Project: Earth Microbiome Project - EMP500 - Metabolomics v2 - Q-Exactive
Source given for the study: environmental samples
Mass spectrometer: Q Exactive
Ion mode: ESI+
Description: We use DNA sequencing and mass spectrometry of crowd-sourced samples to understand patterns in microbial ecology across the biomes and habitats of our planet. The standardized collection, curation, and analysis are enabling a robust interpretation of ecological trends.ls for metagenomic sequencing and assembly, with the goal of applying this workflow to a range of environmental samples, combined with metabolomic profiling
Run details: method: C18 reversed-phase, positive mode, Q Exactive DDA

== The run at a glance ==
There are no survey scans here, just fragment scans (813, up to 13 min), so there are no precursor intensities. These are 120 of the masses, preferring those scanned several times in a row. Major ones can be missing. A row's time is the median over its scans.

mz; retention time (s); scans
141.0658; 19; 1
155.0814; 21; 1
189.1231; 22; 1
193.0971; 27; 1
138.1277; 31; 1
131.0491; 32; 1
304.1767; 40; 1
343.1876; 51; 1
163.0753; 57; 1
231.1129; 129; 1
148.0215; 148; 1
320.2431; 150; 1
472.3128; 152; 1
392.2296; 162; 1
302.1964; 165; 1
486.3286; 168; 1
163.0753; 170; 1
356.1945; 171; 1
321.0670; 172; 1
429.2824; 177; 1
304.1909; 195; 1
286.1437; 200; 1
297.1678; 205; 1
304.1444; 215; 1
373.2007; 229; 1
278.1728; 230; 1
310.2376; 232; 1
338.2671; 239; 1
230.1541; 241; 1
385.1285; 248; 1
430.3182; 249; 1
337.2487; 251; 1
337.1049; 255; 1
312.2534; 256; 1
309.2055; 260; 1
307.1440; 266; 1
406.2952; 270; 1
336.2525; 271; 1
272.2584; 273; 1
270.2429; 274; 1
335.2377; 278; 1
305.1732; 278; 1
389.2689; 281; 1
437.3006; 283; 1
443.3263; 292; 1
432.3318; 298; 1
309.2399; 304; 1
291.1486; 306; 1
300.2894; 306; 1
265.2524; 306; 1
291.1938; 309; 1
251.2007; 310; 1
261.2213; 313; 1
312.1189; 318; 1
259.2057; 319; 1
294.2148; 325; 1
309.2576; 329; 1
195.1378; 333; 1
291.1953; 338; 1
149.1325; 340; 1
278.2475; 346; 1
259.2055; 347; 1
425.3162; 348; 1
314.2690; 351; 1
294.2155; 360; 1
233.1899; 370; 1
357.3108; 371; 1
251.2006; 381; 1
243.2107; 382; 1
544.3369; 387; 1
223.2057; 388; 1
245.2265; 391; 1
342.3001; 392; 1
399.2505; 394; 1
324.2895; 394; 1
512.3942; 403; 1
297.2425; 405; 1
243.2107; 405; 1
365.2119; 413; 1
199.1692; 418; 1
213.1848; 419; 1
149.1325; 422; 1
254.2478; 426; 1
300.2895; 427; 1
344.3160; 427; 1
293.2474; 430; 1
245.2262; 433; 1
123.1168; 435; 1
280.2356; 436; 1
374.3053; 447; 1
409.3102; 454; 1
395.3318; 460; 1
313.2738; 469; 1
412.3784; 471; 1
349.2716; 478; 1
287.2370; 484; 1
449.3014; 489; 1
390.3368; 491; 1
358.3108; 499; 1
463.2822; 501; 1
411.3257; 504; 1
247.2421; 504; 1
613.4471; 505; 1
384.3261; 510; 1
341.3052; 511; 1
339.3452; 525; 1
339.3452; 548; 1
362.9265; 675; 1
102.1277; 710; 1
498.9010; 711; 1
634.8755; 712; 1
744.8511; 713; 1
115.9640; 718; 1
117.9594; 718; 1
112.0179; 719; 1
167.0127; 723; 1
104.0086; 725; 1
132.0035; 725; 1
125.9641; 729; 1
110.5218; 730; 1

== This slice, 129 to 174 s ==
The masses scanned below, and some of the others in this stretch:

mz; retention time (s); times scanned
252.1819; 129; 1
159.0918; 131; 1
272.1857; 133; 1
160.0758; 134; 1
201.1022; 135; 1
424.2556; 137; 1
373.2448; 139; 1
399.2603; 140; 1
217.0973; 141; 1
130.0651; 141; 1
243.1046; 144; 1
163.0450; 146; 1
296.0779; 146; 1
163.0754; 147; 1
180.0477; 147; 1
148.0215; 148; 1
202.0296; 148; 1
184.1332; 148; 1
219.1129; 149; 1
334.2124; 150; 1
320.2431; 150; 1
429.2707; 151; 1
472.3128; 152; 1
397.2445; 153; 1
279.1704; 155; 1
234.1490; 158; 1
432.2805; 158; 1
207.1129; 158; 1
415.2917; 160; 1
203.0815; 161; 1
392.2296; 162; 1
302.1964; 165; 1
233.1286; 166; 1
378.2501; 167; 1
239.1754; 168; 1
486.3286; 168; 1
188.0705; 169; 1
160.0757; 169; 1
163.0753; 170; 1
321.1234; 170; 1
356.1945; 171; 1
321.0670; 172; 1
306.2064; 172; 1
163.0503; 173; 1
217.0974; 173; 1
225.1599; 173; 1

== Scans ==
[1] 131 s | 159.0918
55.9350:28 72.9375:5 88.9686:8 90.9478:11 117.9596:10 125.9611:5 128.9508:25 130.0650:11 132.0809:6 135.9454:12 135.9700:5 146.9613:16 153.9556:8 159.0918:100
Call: Composition C10H11N2+; not identified further. This scan alone may not settle the call.

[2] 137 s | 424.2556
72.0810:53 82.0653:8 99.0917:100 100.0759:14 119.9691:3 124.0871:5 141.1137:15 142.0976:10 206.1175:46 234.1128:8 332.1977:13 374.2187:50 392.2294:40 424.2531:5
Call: Neutral losses: CH4O to 392.2294. Ranked ion formulas (unconfirmed): C20H34N5O5+, score 0.58. If right, neutral C20H33N5O5, [M+H]+. Assuming C20H34N5O5+: fragment formulas: 392.2294 C19H30N5O4+, 374.2187 C19H28N5O3+, 332.1977 C18H26N3O3+, 234.1128 C13H16NO3+, 206.1175 C12H16NO2+, 142.0976 C6H12N3O+, 141.1137 C6H13N4+, 124.0871 C6H10N3+, 100.0759 C5H10NO+, 99.0917 C5H11N2+, 82.0653 C5H8N+, 72.0810 C4H10N+. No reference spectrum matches.

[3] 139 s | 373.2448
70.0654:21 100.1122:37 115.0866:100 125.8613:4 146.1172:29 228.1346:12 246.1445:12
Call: Ranked ion formulas (unconfirmed): C17H33N4O5+, score 0.74. If right, neutral C17H32N4O5, [M+H]+. Assuming C17H33N4O5+: fragment formulas: 246.1445 C10H20N3O4+, 228.1346 C10H18N3O3+, 146.1172 C7H16NO2+, 115.0866 C5H11N2O+, 100.1122 C6H14N+, 70.0654 C4H8N+. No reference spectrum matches.

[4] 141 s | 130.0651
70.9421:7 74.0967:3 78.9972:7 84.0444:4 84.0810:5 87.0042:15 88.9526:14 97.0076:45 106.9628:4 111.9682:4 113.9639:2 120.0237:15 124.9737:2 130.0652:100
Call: Composition C9H8N+; not identified further. This scan alone may not settle the call.

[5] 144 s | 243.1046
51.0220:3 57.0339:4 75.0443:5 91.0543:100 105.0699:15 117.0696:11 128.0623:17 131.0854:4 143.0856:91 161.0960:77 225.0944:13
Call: Likely formula C12H18O3S ([M+H]+, ion C12H19O3S+). (p = 0.87).
Peak assignments: 225.0944 = C12H17O2S+ (H2O lost) | 161.0960 = C11H13O+ | 143.0856 = C11H11+ | 131.0854 = C10H11+ | 128.0623 = C10H8+• | 117.0696 = C9H9+ | 105.0699 = C8H9+ (C4H10O3S lost) | 91.0543 = C7H7+ (C5H12O3S lost) | 75.0443 = C3H7O2+ (C9H12OS lost) | 57.0339 = C3H5O+ (C9H14O2S lost)

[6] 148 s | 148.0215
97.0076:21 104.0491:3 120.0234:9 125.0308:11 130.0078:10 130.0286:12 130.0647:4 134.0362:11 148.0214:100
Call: No confident formula. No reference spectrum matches.

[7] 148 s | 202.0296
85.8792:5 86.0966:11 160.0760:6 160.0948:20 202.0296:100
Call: Composition C9H9NNaOS+; not identified further. This ion alone may not settle the call.

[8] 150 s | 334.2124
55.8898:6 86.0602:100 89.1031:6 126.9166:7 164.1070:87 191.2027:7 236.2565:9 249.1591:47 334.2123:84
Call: Likely formula C18H27N3O3 ([M+H]+, ion C18H28N3O3+). (p = 0.81).
Peak assignments: 334.2123 = precursor | 249.1591 = C14H21N2O2+ (C4H7NO lost) | 164.1070 = C10H14NO+ (C8H14N2O2 lost) | 86.0602 = C4H8NO+

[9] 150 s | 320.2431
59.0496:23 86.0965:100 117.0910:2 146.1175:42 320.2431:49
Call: Level 4: C16H34NO5+.
Peak assignments: 320.2431 = precursor | 59.0496 = C3H7O+

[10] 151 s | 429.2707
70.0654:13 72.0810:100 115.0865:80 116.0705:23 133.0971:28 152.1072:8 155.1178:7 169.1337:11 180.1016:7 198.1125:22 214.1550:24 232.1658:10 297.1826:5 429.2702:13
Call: Likely formula C20H36N4O6 ([M+H]+, ion C20H37N4O6+). (p = 0.78).
Peak assignments: 429.2702 = precursor | 232.1658 = C10H22N3O3+ (C10H15NO3 lost) | 214.1550 = C10H20N3O2+ | 198.1125 = C10H16NO3+ | 180.1016 = C10H14NO2+ | 169.1337 = C9H17N2O+ | 155.1178 = C8H15N2O+ | 152.1072 = C9H14NO+ | 133.0971 = C5H13N2O2+ | 116.0705 = C5H10NO2+ | 115.0865 = C5H11N2O+ | 72.0810 = C4H10N+ | 70.0654 = C4H8N+

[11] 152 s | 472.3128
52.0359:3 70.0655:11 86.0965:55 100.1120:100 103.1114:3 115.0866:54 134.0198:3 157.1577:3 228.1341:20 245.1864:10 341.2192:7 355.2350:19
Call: Ion formula probably C22H42N5O6+. This scan alone may not settle the call. (p = 0.78).
Peak assignments: 341.2192 = C16H29N4O4+ (C6H13NO2 lost) | 245.1864 = C12H25N2O3+ | 228.1341 = C10H18N3O3+ | 115.0866 = C5H11N2O+ | 100.1120 = C6H14N+ | 86.0965 = C5H12N+ | 70.0655 = C4H8N+

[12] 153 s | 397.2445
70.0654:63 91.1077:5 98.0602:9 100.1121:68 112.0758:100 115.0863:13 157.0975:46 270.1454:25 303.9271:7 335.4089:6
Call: Ion formula probably C19H33N4O5+. (p = 0.70).
Peak assignments: 270.1454 = C12H20N3O4+ (C7H13NO lost) | 157.0975 = C7H13N2O2+ | 115.0863 = C5H11N2O+ | 112.0758 = C6H10NO+ | 100.1121 = C6H14N+ | 98.0602 = C5H8NO+ | 70.0654 = C4H8N+

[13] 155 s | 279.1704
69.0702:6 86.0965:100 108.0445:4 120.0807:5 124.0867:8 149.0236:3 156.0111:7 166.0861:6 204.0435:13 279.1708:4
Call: Likely formula C15H22N2O3 ([M+H]+, ion C15H23N2O3+). (p = 0.99).
Chance of each structure for C15H22N2O3 [M+H]+: H-Ile-Phe, CCC(C)C(N)C(=O)NC(Cc1ccccc1)C(=O)O (16%) | H-Leu-Phe-OH, CC(C)CC(N)C(=O)NC(Cc1ccccc1)C(=O)O (12%) | something else (72%)
Peak assignments: 279.1708 = precursor | 166.0861 = C9H12NO2+ (C6H11NO lost) | 120.0807 = C8H10N+ (C7H13NO3 lost) | 86.0965 = C5H12N+ (C10H11NO3 lost) | 69.0702 = C5H9+

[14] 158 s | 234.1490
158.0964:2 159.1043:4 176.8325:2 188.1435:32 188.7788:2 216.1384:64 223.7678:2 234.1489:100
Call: Composition C14H20NO2+; not identified further. (p = 1.00).
Peak assignments: 234.1489 = precursor | 216.1384 = C14H18NO+ (H2O lost) | 188.1435 = C13H18N+ (CH2O2 lost)

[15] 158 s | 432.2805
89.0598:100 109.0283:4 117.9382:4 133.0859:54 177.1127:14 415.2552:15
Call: [M+NH4]+ of C18H38O10, probably Nonaethylene glycol, OCCOCCOCCOCCOCCOCCOCCOCCOCCO. (p = 0.87).
Chance of each structure for C18H38O10 [M+NH4]+: Nonaethylene glycol, OCCOCCOCCOCCOCCOCCOCCOCCOCCO (87%) | something else (13%)
Peak assignments: 177.1127 = C8H17O4+ (*CCOCCOCCOCCO) | 133.0859 = C6H13O3+ (*CCOCCOCCO) | 109.0283 = C6H5O2+ | 89.0598 = C4H9O2+ (*CCOCCO)

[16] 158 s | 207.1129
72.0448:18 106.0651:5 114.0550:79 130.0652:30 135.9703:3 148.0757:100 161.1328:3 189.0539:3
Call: [M+H]+ of C11H14N2O2; best candidate, uncertain: N-Acetylkynuramine, CC(=O)NCCC(=O)c1ccccc1N. (p = 0.66).
Chance of each structure for C11H14N2O2 [M+H]+: N-Acetylkynuramine, CC(=O)NCCC(=O)c1ccccc1N (66%) | something else (34%)
Peak assignments: 148.0757 = C9H10NO+ (C2H5NO lost) | 130.0652 = C9H8N+ (C2H7NO2 lost) | 114.0550 = C5H8NO2+ (C6H7N lost) | 106.0651 = C7H8N+ (C4H7NO2 lost) | 72.0448 = C3H6NO+ (C8H9NO lost)

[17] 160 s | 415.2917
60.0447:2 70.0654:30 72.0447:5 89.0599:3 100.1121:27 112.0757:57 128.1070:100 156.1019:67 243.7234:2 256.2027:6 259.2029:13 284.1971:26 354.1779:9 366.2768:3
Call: Likely formula C20H38N4O5 ([M+H]+, ion C20H39N4O5+). This scan alone may not settle the call. (p = 0.90).
Peak assignments: 284.1971 = C14H26N3O3+ (C6H13NO2 lost) | 256.2027 = C13H26N3O2+ (C7H13NO3 lost) | 156.1019 = C8H14NO2+ | 128.1070 = C7H14NO+ | 112.0757 = C6H10NO+ | 100.1121 = C6H14N+ | 72.0447 = C3H6NO+ | 70.0654 = C4H8N+

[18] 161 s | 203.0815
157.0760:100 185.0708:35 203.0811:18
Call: Likely formula C11H10N2O2 ([M+H]+, ion C11H11N2O2+). (p = 0.89).
Peak assignments: 203.0811 = precursor | 185.0708 = C11H9N2O+ (H2O lost) | 157.0760 = C10H9N2+ (CH2O2 lost)

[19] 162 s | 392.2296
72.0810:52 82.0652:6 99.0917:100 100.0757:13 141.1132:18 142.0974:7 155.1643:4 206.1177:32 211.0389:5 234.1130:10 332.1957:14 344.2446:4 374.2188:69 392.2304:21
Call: Likely formula C19H29N5O4 ([M+H]+, ion C19H30N5O4+). (p = 0.97). Likely class: Carboxylic acids and derivatives.
Peak assignments: 392.2304 = precursor | 374.2188 = C19H28N5O3+ (H2O lost) | 234.1130 = C13H16NO3+ (C6H14N4O lost) | 211.0389 = C13H7O3+ | 206.1177 = C12H16NO2+ (C7H14N4O2 lost) | 142.0974 = C6H12N3O+ | 141.1132 = C6H13N4+ | 100.0757 = C5H10NO+ | 99.0917 = C5H11N2+ | 82.0652 = C5H8N+ | 72.0810 = C4H10N+

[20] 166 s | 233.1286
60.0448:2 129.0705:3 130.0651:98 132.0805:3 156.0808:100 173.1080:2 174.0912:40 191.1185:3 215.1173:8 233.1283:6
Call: [M+H]+ of C13H16N2O2; best candidate, uncertain: N-acetyl-l-tryptophanol, CC(=O)NC(CO)Cc1c[nH]c2ccccc12. (p = 0.62).
Chance of each structure for C13H16N2O2 [M+H]+: N-acetyl-l-tryptophanol, CC(=O)NC(CO)Cc1c[nH]c2ccccc12 (62%) | something else (38%)
Peak assignments: 233.1283 = precursor | 215.1173 = C13H15N2O+ (H2O lost) | 174.0912 = C11H12NO+ (C2H5NO lost) | 156.0808 = C11H10N+ (C2H7NO2 lost) | 130.0651 = C9H8N+ (C4H9NO2 lost)

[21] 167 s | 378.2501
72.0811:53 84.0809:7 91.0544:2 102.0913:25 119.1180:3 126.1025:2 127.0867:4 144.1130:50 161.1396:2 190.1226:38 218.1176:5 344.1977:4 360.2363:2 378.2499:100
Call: Likely formula C19H31N5O3 ([M+H]+, ion C19H32N5O3+). (p = 0.97). Likely class: Carboxylic acids and derivatives.
Peak assignments: 378.2499 = precursor | 218.1176 = C13H16NO2+ (C6H16N4O lost) | 190.1226 = C12H16NO+ (C7H16N4O2 lost) | 161.1396 = C6H17N4O+ | 144.1130 = C6H14N3O+ | 127.0867 = C6H11N2O+ | 126.1025 = C6H12N3+ | 119.1180 = C5H15N2O+ | 102.0913 = C5H12NO+ | 84.0809 = C5H10N+ | 72.0811 = C4H10N+

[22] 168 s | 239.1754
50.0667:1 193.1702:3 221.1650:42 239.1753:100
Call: Likely formula C13H22N2O2 ([M+H]+, ion C13H23N2O2+). (p = 0.87).
Peak assignments: 239.1753 = precursor | 221.1650 = C13H21N2O+ (H2O lost) | 193.1702 = C12H21N2+ (CH2O2 lost)

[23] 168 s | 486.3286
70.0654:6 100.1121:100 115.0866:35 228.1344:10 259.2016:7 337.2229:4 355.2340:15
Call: Likely formula C23H43N5O6 ([M+H]+, ion C23H44N5O6+). (p = 0.82).
Peak assignments: 355.2340 = C17H31N4O4+ (C6H13NO2 lost) | 337.2229 = C17H29N4O3+ (C6H15NO3 lost) | 259.2016 = C13H27N2O3+ | 228.1344 = C10H18N3O3+ | 115.0866 = C5H11N2O+ | 100.1121 = C6H14N+ | 70.0654 = C4H8N+

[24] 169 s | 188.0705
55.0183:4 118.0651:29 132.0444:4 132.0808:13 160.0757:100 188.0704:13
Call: Composition C11H10NO2+; not identified further. (p = 1.00).
Peak assignments: 188.0704 = precursor | 160.0757 = C10H10NO+ (CO lost) | 132.0808 = C9H10N+ (C2O2 lost) | 118.0651 = C8H8N+ (C3H2O2 lost)

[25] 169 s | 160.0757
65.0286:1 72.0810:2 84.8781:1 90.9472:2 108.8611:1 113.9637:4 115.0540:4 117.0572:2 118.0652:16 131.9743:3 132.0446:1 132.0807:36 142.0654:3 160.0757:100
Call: Composition C10H10NO+; not identified further. (p = 1.00).
Peak assignments: 160.0757 = precursor | 142.0654 = C10H8N+ (H2O lost) | 132.0807 = C9H10N+ (CO lost) | 132.0446 = C8H6NO+ (C2H4 lost) | 118.0652 = C8H8N+ (C2H2O lost) | 115.0540 = C9H7+ (CH3NO lost)

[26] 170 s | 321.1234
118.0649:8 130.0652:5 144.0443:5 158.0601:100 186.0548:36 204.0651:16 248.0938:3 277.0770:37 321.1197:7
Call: Likely formula C19H16N2O3 ([M+H]+, ion C19H17N2O3+). (p = 0.89).
Peak assignments: 321.1197 = precursor | 204.0651 = C11H10NO3+ (C8H7N lost) | 186.0548 = C11H8NO2+ (C8H9NO lost) | 158.0601 = C10H8NO+ (C9H9NO2 lost) | 144.0443 = C9H6NO+ (C10H11NO2 lost) | 130.0652 = C9H8N+ (C10H9NO3 lost) | 118.0649 = C8H8N+

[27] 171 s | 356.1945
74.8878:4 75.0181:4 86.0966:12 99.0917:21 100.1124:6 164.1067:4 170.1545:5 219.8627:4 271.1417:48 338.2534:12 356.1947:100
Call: Likely formula C18H27N3O3 ([M+Na]+, ion C18H27N3NaO3+). This ion alone may not settle the call. (p = 0.85).
Peak assignments: 356.1947 = precursor | 271.1417 = C14H20N2NaO2+ (C4H7NO lost) | 170.1545 = C10H20NO+ (C8H7N2NaO2 lost) | 164.1067 = C10H14NO+ (C8H13N2NaO2 lost) | 100.1124 = C6H14N+ | 99.0917 = C5H11N2+ | 86.0966 = C5H12N+

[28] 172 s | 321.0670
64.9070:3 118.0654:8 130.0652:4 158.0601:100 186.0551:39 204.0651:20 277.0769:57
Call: Neutral losses: CO2 to 277.0769. Small ions: 118.0654 C8H8N+. Ranked ion formulas (unconfirmed): C12H18ClN2O4S+, score 0.10. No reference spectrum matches.

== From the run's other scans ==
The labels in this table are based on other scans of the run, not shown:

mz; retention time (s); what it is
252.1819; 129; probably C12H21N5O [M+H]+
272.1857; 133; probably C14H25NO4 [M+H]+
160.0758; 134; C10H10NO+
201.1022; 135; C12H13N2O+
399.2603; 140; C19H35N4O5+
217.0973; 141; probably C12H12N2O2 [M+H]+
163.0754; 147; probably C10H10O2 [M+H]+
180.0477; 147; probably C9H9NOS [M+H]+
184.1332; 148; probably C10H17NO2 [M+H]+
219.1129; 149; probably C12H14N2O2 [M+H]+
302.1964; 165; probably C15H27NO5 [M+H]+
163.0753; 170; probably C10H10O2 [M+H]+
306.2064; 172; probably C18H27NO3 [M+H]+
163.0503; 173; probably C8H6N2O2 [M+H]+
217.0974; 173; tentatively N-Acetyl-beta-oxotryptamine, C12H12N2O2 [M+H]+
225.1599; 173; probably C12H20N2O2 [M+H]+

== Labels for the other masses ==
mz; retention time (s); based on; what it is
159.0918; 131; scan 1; probably C10H11N2+
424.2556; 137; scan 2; unlabelled
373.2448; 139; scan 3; unlabelled
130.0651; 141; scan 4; probably C9H8N+
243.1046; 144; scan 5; probably C12H18O3S [M+H]+
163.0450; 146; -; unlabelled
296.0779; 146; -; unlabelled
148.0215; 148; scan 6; unlabelled
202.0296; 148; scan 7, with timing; probably [M+Na]+ of the molecule that gives 180.0477 (C9H9NOS)
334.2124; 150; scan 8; probably C18H27N3O3 [M+H]+
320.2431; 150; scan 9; C16H34NO5+
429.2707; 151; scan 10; probably C20H36N4O6 [M+H]+
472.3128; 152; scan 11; tentatively C22H42N5O6+
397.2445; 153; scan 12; tentatively C19H33N4O5+
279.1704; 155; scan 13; probably C15H22N2O3 [M+H]+
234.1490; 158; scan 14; C14H20NO2+
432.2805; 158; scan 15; likely Nonaethylene glycol, C18H38O10 [M+NH4]+, usually a lab contaminant
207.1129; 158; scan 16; tentatively N-Acetylkynuramine, C11H14N2O2 [M+H]+
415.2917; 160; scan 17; probably C20H38N4O5 [M+H]+
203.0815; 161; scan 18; probably C11H10N2O2 [M+H]+
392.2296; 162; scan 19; probably C19H29N5O4 [M+H]+
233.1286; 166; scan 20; tentatively N-acetyl-l-tryptophanol, C13H16N2O2 [M+H]+
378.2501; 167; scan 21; probably C19H31N5O3 [M+H]+
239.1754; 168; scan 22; probably C13H22N2O2 [M+H]+
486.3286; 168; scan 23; probably C23H43N5O6 [M+H]+
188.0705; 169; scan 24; C11H10NO2+
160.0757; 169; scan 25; C10H10NO+
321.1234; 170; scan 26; probably C19H16N2O3 [M+H]+
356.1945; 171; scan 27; probably C18H27N3O3 [M+Na]+
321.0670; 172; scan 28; unlabelled

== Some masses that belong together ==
- At 147 s, 2 masses probably come from one molecule, C9H9NOS: 180.0477 [M+H]+ and 202.0296 [M+Na]+.